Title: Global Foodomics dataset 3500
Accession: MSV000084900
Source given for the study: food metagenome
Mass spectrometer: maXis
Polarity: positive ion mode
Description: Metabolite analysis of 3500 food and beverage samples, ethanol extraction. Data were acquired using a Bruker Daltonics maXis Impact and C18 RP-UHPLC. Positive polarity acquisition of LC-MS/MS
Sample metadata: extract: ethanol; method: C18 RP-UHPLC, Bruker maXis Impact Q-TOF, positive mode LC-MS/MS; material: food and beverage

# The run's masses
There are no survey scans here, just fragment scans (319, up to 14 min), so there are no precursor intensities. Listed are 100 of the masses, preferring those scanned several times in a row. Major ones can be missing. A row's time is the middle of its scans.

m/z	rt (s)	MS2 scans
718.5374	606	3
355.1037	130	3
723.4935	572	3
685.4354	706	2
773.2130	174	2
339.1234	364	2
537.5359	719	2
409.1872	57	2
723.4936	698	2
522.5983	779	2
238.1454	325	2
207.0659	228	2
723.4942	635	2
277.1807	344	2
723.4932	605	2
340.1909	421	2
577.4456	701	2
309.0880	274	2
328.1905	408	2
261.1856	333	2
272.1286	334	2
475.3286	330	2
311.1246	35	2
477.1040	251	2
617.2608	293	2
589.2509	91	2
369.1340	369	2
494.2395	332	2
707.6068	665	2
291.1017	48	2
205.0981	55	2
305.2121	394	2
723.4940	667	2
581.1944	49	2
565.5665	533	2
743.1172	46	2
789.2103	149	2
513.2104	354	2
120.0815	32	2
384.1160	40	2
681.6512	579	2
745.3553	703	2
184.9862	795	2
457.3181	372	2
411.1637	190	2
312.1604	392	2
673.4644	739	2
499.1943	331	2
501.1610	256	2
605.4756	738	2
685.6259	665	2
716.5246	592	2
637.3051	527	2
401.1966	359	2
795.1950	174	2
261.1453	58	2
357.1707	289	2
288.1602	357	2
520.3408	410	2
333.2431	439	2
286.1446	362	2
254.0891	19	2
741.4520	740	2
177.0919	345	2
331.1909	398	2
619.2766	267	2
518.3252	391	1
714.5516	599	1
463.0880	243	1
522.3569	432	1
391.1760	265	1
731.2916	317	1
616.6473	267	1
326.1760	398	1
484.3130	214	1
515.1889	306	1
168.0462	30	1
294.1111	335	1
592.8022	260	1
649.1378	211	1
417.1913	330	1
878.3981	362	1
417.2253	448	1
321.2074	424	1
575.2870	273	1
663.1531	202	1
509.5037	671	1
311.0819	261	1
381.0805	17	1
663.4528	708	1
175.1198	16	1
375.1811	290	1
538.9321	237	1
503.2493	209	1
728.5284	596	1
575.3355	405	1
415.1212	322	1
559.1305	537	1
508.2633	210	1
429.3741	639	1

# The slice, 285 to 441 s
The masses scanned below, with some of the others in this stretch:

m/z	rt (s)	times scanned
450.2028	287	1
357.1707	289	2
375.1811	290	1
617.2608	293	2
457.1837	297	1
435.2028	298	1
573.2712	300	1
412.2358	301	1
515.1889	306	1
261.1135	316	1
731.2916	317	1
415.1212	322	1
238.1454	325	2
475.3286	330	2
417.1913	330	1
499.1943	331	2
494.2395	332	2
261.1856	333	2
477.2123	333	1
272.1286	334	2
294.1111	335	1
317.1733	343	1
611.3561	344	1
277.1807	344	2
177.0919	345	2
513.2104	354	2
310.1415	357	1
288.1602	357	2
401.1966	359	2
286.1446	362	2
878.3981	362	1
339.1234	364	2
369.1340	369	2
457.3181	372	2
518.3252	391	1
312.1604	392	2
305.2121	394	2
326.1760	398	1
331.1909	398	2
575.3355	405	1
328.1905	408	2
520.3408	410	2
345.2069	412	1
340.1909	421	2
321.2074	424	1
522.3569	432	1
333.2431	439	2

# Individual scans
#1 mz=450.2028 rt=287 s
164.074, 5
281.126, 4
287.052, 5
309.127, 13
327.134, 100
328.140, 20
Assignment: No formula scored well. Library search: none.

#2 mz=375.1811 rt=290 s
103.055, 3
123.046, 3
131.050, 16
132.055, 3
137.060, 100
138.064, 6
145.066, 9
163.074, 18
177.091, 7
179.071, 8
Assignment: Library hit: Hexahydrocurcumin; C21H26O6; [M+H]+; COc1cc(CCC(=O)CC(O)CCc2ccc(O)c(OC)c2)ccc1O.
Peaks: 131.050: C9H7O+; 137.060: C8H9O2+ from *Cc1ccc(O)c(OC)c1; 145.066: C10H9O+; 179.071: C10H11O3+

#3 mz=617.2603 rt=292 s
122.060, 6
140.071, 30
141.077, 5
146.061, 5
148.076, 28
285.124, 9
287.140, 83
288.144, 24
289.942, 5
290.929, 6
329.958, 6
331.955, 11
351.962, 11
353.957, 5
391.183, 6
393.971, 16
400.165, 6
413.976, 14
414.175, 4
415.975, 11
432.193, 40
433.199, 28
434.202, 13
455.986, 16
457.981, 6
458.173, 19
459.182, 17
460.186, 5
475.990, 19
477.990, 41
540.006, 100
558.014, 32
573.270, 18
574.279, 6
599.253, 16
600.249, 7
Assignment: Likely formula C33H36N4O8 ([M+H]+, ion C33H37N4O8+).

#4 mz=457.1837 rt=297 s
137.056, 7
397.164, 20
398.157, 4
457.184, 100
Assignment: The ion is C23H30NaO8+.
Peaks: 397.164: C21H26NaO6+ (loss of C2H4O2); 457.184: C23H30NaO8+ (precursor)

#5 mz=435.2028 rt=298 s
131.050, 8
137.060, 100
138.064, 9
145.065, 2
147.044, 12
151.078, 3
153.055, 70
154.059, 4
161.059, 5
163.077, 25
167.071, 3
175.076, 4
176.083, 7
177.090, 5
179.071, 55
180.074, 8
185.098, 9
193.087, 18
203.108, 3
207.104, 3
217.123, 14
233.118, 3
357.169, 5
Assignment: Likely formula C23H30O8 ([M+H]+, ion C23H31O8+). Class: Diarylheptanoids.
Peaks: 131.050: C9H7O+; 137.060: C8H9O2+; 147.044: C9H7O2+; 153.055: C8H9O3+; 163.077: C10H11O2+; 179.071: C10H11O3+; 193.087: C11H13O3+; 217.123: C14H17O2+

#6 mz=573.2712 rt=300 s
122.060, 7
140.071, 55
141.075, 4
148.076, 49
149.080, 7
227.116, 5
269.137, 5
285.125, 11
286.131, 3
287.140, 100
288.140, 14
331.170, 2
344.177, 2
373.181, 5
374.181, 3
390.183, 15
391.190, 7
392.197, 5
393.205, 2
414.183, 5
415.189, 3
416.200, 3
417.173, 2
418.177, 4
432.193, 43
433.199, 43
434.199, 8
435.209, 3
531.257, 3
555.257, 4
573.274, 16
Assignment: The ion at 287.140 would be the monomer if this is a proton-bound dimer. By mass alone: 140.071 C7H10NO2+, 122.060 C7H8NO+. No formula scored well. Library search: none.

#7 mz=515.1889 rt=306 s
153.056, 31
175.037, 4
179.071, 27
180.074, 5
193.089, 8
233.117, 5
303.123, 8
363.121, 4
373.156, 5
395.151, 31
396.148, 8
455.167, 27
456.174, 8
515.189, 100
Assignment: Likely formula C25H32O10 ([M+Na]+, ion C25H32NaO10+).
Chance of each structure for C25H32O10 [M+Na]+: COc1cc(CCC(CC(CCc2cc(O)c(O)c(OC)c2)OC(C)=O)OC(C)=O)cc(O)c1O (in silico): 0.14; COc1cc(CCC(CC(CCc2ccc(O)c(OC)c2O)OC(C)=O)OC(C)=O)cc(O)c1O: 0.11; other: 0.75
Peaks: 153.056: C8H9O3+; 175.037: C8H8NaO3+; 179.071: C10H11O3+; 303.123: C15H20NaO5+; 395.151: C23H23O6+; 515.189: C25H32NaO10+ (precursor)

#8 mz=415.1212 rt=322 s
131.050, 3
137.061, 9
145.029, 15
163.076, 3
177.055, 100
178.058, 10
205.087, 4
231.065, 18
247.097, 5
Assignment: No formula scored well. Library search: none.

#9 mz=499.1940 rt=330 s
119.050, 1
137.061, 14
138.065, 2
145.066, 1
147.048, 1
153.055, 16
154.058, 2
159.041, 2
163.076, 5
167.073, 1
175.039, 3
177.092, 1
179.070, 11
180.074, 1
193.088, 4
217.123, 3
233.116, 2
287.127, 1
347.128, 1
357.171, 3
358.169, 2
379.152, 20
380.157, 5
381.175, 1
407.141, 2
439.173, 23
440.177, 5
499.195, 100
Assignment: [M+Na]+ of C25H32O9; best candidate, uncertain: COc1cc(CCC(CC(CCc2cc(O)c(O)c(OC)c2)OC(C)=O)OC(C)=O)ccc1O.
Chance of each structure for C25H32O9 [M+Na]+: COc1cc(CCC(CC(CCc2cc(O)c(O)c(OC)c2)OC(C)=O)OC(C)=O)ccc1O: 0.56; other: 0.44
Peaks: 119.050: C8H7O+; 137.061: C8H9O2+; 145.066: C10H9O+; 153.055: C8H9O3+; 163.076: C10H11O2+; 175.039: C10H7O3+; 177.092: C11H13O2+; 179.070: C8H12NaO3+; 193.088: C11H13O3+; 217.123: C14H17O2+; 233.116: C12H18NaO3+; 287.127: C15H20NaO4+; 347.128: C20H20NaO4+; 379.152: C21H24NaO5+; 439.173: C23H28NaO7+ (loss of C2H4O2); 499.195: C25H32NaO9+ (precursor)

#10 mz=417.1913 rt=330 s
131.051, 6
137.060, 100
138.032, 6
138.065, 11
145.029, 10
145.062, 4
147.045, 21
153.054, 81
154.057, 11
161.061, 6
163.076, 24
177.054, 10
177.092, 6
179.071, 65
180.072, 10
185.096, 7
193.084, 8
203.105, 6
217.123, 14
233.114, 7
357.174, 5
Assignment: The ion is C23H29O7+.
Peaks: 137.060: C8H9O2+; 145.029: C9H5O2+; 147.045: C9H7O2+; 161.061: C10H9O2+; 163.076: C10H11O2+; 177.092: C11H13O2+; 179.071: C10H11O3+; 185.096: C13H13O+; 217.123: C14H17O2+

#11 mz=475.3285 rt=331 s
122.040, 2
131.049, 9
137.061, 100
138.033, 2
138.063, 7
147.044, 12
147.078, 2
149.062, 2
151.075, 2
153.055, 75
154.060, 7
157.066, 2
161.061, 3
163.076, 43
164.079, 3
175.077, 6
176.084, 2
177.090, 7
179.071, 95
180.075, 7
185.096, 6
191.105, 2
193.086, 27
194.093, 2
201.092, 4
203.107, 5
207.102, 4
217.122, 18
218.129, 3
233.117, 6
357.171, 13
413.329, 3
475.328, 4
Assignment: By mass alone: 137.061 C8H9O2+. Formula candidates: C26H43N4O4+ 0.08. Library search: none.

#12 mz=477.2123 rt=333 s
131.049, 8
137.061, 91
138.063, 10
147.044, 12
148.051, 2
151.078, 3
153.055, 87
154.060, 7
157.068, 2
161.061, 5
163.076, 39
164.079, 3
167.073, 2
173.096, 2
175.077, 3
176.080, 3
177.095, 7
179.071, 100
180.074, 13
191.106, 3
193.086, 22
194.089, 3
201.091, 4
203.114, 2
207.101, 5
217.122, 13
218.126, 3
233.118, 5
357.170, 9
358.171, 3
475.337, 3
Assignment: Appears at about the same time as scan 9, and the two masses fit one molecule, C25H32O9, as [M+Na]+ there and [M+H]+ here. That would make the ion C25H33O9+.
Chance of each structure for C25H32O9 [M+H]+: COc1cc(CCC(CC(CCc2cc(O)c(O)c(OC)c2)OC(C)=O)OC(C)=O)ccc1O: 0.46; other: 0.54
Peaks: 131.049: C9H7O+; 137.061: C8H9O2+; 147.044: C9H7O2+; 153.055: C8H9O3+; 161.061: C10H9O2+; 163.076: C10H11O2+; 179.071: C10H11O3+; 193.086: C11H13O3+; 233.118: C14H17O3+; 357.170: C21H25O5+

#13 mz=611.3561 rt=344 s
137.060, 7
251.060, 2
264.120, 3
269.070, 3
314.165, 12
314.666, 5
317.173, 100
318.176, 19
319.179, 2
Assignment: The ion is C34H52NaO8+.
Peaks: 137.060: C8H9O2+; 317.173: C17H26NaO4+

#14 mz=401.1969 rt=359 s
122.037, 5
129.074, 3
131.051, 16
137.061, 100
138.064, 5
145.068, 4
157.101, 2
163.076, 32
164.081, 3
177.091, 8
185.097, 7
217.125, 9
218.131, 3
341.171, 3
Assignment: The ion is C23H29O6+.
Chance of each structure for C23H30O7 [M+H-H2O]+: COc1cc(CCC(O)CC(CCc2ccc(O)c(OC)c2)OC(C)=O)ccc1O: 0.15; other: 0.85
Peaks: 131.051: C9H7O+; 137.061: C8H9O2+; 163.076: C10H11O2+; 185.097: C13H13O+

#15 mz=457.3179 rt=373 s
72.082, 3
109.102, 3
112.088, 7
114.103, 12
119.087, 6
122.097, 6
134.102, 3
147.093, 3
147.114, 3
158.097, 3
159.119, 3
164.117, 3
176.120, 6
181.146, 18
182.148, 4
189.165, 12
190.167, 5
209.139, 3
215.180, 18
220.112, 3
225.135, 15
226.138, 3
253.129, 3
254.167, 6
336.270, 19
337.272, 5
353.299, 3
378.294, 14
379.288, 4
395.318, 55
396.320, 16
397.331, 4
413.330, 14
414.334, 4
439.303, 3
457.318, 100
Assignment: Losses from the precursor: CO2 to 413.330. By mass alone: 147.093 C9H11N2+, 122.097 C8H12N+, 114.103 C5H12N3+. Formula candidates: C26H41N4O3+ 0.25. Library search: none.

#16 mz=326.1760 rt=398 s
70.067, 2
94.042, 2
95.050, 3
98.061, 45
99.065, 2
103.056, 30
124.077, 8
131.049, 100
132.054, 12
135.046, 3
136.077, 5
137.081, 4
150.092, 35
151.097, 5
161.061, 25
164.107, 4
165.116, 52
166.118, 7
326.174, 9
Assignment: The ion is C20H24NO3+.
Peaks: 98.061: C5H8NO+; 103.056: C8H7+; 124.077: C7H10NO+; 131.049: C9H7O+; 136.077: C8H10NO+; 150.092: C9H12NO+; 161.061: C10H9O2+; 164.107: C10H14NO+; 165.116: C10H15NO+•; 326.174: C20H24NO3+ (precursor)

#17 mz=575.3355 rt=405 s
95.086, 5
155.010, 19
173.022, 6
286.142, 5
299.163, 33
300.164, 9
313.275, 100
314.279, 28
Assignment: The ion is C34H48NaO6+.
Peaks: 95.086: C7H11+; 173.022: C8H6NaO3+; 299.163: C17H24NaO3+; 313.275: C19H37O3+

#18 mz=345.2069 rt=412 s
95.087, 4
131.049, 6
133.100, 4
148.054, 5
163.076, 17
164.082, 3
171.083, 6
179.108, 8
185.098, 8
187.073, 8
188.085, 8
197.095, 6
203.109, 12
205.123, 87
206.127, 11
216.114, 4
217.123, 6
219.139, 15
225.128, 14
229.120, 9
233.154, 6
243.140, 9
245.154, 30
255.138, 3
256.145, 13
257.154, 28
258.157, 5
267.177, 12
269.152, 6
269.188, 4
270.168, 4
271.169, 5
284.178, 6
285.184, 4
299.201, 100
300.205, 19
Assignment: Likely formula C21H28O4 ([M+H]+, ion C21H29O4+).
Peaks: 131.049: C9H7O+; 163.076: C10H11O2+; 179.108: C11H15O2+; 203.109: C13H15O2+; 205.123: C13H17O2+; 217.123: C14H17O2+; 219.139: C14H19O2+; 225.128: C16H17O+; 243.140: C16H19O2+; 245.154: C16H21O2+; 257.154: C17H21O2+ (loss of C4H8O2); 267.177: C19H23O+ (loss of C2H6O3); 299.201: C20H27O2+ (loss of CH2O2)

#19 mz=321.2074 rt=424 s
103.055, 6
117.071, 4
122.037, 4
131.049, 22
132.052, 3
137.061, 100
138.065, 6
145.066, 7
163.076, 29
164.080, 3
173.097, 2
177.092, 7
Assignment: The ion is C19H29O4+.
Peaks: 103.055: C8H7+; 117.071: C9H9+; 131.049: C9H7O+; 137.061: C8H9O2+; 145.066: C10H9O+; 163.076: C10H11O2+; 177.092: C11H13O2+

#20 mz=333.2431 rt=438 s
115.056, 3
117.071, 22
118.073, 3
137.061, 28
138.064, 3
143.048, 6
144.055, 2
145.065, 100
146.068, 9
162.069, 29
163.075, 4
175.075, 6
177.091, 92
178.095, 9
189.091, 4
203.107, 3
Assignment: Level 2: 10-Gingerol | C21H34O4 | [M+H-H2O]+ | OC(CCCCCCCCC)CC(=O)CCc1ccc(O)c(OC)c1 Branching and double-bond position are not determined by this spectrum.
Peaks: 117.071: C9H9+; 137.061: C8H9O2+; 145.065: C10H9O+; 162.069: C10H10O2+•; 177.091: C11H13O2+

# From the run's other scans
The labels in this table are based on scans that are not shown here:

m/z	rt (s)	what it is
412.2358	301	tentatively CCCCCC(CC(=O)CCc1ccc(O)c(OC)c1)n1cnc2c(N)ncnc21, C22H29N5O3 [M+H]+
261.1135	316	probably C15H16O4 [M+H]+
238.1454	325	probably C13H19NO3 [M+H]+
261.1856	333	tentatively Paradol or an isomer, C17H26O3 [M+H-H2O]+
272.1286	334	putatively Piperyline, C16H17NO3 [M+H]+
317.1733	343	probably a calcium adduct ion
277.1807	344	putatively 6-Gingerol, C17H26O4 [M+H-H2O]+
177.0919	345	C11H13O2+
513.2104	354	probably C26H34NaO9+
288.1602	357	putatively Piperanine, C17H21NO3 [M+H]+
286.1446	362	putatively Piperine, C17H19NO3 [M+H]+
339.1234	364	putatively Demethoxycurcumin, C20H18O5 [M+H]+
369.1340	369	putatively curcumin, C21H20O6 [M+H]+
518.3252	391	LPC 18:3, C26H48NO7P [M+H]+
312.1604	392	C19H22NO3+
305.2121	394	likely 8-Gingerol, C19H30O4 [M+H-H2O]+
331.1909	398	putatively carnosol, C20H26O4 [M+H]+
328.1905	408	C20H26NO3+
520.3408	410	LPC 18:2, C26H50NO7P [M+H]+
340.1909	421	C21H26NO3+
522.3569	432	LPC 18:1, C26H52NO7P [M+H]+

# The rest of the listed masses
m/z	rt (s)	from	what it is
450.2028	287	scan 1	unassigned
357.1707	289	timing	probably [M+H-H2O]+ of the molecule that gives 375.1811 (putatively Hexahydrocurcumin)
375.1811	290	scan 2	putatively Hexahydrocurcumin, C21H26O6 [M+H]+
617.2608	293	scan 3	probably C33H36N4O8 [M+H]+
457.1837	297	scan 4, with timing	probably [M+Na]+ of the molecule that gives 435.2028 (C23H30O8)
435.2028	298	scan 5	probably C23H30O8 [M+H]+
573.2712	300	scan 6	unassigned
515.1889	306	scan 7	probably C25H32O10 [M+Na]+
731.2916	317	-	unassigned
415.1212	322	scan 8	unassigned
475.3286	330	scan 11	unassigned
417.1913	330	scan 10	C23H29O7+
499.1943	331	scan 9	tentatively COc1cc(CCC(CC(CCc2cc(O)c(O)c(OC)c2)OC(C)=O)OC(C)=O)ccc1O, C25H32O9 [M+Na]+
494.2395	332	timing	probably [M+NH4]+ of the molecule that gives 499.1943 (C25H32O9)
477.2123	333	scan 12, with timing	probably [M+H]+ of the molecule that gives 499.1943 (C25H32O9)
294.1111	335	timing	probably [M+Na]+ of the molecule that gives 272.1286 (putatively Piperyline)
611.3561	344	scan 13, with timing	probably [2M+Na]+ of the molecule that gives 277.1807 (putatively 6-Gingerol)
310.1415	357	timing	probably [M+Na]+ of the molecule that gives 288.1602 (putatively Piperanine)
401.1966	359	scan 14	C23H29O6+
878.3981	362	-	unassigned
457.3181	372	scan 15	unassigned
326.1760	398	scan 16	C20H24NO3+
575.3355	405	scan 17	C34H48NaO6+
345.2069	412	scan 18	probably C21H28O4 [M+H]+
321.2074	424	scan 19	C19H29O4+
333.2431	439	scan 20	putatively 10-Gingerol or an isomer, C21H34O4 [M+H-H2O]+

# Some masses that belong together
- At 290 s, 2 masses probably come from one molecule, putatively Hexahydrocurcumin (C21H26O6): 375.1811 [M+H]+ and 357.1707 [M+H-H2O]+.
- At 298 s, 2 masses probably come from one molecule, C23H30O8: 435.2028 [M+H]+ and 457.1837 [M+Na]+.
- At 331 s, 3 masses probably come from one molecule, tentatively COc1cc(CCC(CC(CCc2cc(O)c(O)c(OC)c2)OC(C)=O)OC(C)=O)ccc1O (C25H32O9): 499.1943 [M+Na]+, 477.2123 [M+H]+ and 494.2395 [M+NH4]+.
- At 334 s, 2 masses probably come from one molecule, putatively Piperyline (C16H17NO3): 272.1286 [M+H]+ and 294.1111 [M+Na]+.
- At 344 s, 2 masses probably come from one molecule, putatively 6-Gingerol (C17H26O4): 277.1807 [M+H-H2O]+ and 611.3561 [2M+Na]+.
- At 357 s, 2 masses probably come from one molecule, putatively Piperanine (C17H21NO3): 288.1602 [M+H]+ and 310.1415 [M+Na]+.